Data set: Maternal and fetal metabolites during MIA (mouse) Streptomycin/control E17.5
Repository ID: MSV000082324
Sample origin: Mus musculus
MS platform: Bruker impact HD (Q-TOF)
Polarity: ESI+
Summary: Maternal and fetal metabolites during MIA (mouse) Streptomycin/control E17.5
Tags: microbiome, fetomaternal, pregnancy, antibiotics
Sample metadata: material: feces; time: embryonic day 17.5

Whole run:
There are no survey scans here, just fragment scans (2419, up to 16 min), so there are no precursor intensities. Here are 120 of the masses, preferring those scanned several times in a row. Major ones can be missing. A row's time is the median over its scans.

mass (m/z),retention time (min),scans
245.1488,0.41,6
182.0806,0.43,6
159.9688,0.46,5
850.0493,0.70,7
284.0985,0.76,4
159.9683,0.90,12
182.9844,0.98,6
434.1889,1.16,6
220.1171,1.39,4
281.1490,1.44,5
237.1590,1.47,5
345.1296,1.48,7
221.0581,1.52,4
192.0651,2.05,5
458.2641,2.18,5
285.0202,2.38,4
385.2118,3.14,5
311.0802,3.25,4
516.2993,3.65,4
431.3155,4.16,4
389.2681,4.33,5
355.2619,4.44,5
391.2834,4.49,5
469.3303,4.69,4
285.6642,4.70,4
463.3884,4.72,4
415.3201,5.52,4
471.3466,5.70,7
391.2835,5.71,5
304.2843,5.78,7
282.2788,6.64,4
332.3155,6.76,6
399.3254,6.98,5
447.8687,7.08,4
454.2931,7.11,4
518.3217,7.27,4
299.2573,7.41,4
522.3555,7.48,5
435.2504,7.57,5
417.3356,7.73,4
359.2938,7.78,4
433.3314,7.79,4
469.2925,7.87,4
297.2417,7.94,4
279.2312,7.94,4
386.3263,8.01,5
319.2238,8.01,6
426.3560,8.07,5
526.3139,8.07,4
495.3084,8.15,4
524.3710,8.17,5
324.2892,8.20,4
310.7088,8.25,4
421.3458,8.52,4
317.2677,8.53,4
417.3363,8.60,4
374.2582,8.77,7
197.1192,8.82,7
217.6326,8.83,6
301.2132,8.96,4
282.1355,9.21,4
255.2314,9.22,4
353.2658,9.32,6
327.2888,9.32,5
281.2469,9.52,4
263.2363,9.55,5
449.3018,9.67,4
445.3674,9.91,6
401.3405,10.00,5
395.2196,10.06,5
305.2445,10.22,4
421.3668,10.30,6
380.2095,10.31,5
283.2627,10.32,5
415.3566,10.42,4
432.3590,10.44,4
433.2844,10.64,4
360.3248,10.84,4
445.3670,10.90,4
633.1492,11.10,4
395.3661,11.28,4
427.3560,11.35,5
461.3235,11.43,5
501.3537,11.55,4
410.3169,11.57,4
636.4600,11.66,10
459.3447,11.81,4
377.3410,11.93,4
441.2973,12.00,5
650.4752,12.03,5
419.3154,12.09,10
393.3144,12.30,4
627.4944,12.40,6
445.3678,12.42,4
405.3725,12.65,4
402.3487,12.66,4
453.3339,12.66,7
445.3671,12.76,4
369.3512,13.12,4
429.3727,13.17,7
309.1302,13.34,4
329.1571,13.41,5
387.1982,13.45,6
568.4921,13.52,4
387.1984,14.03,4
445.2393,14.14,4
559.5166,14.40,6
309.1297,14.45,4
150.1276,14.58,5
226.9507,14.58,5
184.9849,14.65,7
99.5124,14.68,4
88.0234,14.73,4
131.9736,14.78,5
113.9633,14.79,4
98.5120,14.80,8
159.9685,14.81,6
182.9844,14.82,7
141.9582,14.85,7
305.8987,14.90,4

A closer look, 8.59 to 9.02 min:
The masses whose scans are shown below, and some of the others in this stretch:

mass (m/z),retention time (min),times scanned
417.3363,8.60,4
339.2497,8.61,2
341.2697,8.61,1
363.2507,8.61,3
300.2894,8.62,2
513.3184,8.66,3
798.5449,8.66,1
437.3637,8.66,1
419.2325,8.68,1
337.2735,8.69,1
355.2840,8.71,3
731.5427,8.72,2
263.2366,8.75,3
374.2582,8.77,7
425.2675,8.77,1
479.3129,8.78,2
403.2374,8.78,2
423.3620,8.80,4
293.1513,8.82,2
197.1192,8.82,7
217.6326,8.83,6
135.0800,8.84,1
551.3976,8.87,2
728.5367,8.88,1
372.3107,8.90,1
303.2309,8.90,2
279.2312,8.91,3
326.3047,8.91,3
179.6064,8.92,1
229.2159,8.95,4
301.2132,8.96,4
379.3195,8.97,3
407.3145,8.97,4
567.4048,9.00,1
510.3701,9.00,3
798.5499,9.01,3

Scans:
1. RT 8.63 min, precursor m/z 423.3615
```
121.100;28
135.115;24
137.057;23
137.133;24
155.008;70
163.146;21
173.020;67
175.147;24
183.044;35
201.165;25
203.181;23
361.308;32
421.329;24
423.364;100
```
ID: No confident match or formula.

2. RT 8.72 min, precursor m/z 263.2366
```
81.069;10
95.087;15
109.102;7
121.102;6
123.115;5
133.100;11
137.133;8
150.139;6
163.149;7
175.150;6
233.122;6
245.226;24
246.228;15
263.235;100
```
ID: Composition C18H31O+; not identified further. This scan alone may not settle the call.

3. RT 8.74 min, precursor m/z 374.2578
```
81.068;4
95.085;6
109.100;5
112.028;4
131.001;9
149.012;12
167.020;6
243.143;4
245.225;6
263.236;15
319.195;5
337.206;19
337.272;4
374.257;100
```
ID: By mass alone: 109.100 C8H13+, 95.085 C7H11+.

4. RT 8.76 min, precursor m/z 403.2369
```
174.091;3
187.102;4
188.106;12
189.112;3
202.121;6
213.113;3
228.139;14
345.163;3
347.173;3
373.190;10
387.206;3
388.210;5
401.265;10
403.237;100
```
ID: Mass differences fit C4H8 to 347.173.

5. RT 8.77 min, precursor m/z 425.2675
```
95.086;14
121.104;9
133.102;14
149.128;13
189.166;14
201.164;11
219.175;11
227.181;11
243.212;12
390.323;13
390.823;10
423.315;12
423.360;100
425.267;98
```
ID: Best ion formula, uncertain: C27H37O4+.

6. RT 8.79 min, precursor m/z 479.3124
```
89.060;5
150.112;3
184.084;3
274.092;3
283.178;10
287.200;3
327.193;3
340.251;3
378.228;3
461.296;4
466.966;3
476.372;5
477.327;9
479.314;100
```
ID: By mass alone: 150.112 C6H16NO3+, 89.060 C4H9O2+.

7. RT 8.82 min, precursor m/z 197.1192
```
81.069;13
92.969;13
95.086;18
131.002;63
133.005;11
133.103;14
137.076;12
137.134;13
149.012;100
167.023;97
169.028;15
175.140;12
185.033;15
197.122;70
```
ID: Mass differences fit CH2O2 + H2O to 133.103.

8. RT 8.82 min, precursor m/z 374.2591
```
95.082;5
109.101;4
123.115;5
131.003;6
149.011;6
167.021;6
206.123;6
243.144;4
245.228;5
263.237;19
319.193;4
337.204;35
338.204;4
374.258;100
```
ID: By mass alone: 109.101 C8H13+.

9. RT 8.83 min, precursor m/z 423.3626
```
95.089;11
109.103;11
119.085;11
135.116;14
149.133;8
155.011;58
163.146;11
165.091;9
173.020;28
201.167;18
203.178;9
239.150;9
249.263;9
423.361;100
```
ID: Best ion formula, uncertain: C30H47O+. This scan alone may not settle the call. Some main peaks are unassigned, so the spectrum may be mixed.

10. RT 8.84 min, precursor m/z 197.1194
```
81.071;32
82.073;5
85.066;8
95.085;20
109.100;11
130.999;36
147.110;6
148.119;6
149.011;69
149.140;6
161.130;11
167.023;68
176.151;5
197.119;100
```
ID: Unknown.

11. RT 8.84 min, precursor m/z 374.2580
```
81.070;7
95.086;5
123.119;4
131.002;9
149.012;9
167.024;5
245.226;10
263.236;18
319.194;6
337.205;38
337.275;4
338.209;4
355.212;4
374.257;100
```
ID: By mass alone: 95.086 C7H11+, 81.070 C6H9+.

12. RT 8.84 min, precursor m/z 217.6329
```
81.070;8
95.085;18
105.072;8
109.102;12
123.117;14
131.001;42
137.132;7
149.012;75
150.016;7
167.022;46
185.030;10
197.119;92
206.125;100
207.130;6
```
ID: Not annotated.

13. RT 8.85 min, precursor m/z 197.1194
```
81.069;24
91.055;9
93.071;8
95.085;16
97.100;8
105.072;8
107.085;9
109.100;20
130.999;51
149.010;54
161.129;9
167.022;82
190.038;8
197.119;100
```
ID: No confident match or formula.

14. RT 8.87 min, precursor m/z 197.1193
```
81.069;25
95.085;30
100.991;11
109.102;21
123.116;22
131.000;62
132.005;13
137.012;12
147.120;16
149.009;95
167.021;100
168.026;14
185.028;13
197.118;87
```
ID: No confident match or formula.

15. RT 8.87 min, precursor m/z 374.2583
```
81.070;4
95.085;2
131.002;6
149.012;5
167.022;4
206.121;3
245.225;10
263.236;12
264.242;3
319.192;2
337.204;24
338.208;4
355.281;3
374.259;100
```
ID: By mass alone: 95.085 C7H11+, 81.070 C6H9+.

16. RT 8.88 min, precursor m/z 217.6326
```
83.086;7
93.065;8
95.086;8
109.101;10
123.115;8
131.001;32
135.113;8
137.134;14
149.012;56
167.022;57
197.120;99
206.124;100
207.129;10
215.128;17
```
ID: Unassigned.

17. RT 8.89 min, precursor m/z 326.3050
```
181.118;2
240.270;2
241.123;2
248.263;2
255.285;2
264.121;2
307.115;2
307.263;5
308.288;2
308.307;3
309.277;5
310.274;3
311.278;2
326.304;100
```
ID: Composition C20H40NO2+; not identified further.

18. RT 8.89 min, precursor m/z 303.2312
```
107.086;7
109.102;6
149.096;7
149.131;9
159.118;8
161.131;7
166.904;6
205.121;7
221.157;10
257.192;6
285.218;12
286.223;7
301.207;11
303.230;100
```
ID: Composition C20H31O2+; not identified further.

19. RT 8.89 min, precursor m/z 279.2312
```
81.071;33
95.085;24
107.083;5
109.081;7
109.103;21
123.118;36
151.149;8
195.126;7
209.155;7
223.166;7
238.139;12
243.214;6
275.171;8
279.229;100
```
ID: By mass alone: 95.085 C7H11+.

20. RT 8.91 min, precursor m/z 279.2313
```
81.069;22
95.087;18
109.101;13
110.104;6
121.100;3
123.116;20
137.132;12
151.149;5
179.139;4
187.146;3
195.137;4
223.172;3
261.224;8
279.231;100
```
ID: Composition C18H31O2+; not identified further. (p = 1.00).
Fragment ions: 81.069 = C6H9+; 109.101 = C8H13+; 121.100 = C9H13+; 123.116 = C9H15+; 137.132 = C10H17+; 151.149 = C11H19+; 195.137 = C12H19O2+ loss of C6H12; 279.231 = precursor

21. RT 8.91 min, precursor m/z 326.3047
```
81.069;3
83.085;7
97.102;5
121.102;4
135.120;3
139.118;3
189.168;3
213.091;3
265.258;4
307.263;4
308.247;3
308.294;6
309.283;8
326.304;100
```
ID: Composition C20H40NO2+; not identified further.

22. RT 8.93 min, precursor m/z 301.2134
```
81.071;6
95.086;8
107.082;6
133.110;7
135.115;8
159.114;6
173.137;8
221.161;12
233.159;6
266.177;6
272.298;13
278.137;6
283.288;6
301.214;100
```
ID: Composition C18H30NaO2+; not identified further. This ion alone may not settle the call.

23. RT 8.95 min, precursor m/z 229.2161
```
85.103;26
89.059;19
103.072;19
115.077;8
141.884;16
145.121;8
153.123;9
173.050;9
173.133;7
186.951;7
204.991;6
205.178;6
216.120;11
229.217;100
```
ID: Ion C14H29O2+, likely [M+H]+ of C14H28O2; structure open.

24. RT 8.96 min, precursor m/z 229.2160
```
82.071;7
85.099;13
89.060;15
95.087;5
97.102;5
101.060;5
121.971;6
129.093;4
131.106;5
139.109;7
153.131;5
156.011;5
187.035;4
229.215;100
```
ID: Composition C14H29O2+; not identified further.

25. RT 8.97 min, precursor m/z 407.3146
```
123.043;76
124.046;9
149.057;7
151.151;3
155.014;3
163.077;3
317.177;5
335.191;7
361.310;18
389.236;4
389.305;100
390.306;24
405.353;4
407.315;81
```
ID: Composition C25H43O4+; not identified further. This scan alone may not settle the call. (p = 0.93).
Fragment ions: 123.043 = C7H7O2+; 361.310 = C24H41O2+ loss of CH2O2; 389.305 = C25H41O3+ loss of H2O; 407.315 = precursor

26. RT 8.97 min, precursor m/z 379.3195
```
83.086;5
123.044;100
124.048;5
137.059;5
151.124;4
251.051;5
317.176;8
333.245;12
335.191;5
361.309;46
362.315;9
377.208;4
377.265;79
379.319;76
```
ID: Mass differences fit H2O to 361.309. By mass alone: 83.086 C6H11+.

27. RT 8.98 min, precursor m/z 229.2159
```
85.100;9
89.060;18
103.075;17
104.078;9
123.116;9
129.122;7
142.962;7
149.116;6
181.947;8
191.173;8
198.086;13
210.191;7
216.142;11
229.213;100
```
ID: By mass alone: 103.075 C5H11O2+, 89.060 C4H9O2+, 85.100 C6H13+.

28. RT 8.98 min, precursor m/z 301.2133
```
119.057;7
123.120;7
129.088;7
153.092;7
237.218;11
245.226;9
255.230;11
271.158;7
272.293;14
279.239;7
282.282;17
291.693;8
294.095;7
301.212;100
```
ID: Composition C18H30NaO2+; not identified further. This ion alone may not settle the call.

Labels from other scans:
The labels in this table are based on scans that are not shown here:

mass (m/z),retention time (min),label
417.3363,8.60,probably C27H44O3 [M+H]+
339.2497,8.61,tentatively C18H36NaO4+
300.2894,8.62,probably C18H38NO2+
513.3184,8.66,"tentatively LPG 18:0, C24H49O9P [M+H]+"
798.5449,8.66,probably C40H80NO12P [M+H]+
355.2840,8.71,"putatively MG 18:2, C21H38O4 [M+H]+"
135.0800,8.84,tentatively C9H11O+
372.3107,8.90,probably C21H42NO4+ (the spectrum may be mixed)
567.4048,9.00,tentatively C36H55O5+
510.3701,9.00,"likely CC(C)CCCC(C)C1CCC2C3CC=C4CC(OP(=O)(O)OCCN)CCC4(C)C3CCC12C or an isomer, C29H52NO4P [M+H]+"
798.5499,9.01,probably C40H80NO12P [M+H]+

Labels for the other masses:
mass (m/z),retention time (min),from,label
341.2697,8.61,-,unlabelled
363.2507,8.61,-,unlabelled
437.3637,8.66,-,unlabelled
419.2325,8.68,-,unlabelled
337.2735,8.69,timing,probably [M+H-H2O]+ of the molecule that gives 355.2840 (putatively MG 18:2)
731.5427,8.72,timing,probably [2M+Na]+ of the molecule that gives 355.2840 (putatively MG 18:2)
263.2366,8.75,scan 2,probably C18H31O+
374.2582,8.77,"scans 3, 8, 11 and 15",unlabelled
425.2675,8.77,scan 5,tentatively C27H37O4+
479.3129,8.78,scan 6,unlabelled
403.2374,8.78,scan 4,unlabelled
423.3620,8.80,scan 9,tentatively C30H47O+ (the spectrum may be mixed)
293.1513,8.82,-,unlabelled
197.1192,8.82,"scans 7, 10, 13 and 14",unlabelled
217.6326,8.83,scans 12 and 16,unlabelled
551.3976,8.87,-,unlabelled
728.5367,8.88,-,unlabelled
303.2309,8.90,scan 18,probably C20H31O2+
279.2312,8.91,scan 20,C18H31O2+
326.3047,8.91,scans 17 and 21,probably C20H40NO2+
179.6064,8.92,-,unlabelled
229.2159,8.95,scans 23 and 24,probably C14H28O2 [M+H]+
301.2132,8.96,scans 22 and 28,probably C18H30NaO2+
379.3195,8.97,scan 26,unlabelled
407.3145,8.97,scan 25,probably C25H43O4+

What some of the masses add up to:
- At 8.71 min, 3 masses probably come from one molecule, putatively MG 18:2 (C21H38O4): 355.2840 [M+H]+, 337.2735 [M+H-H2O]+ and 731.5427 [2M+Na]+.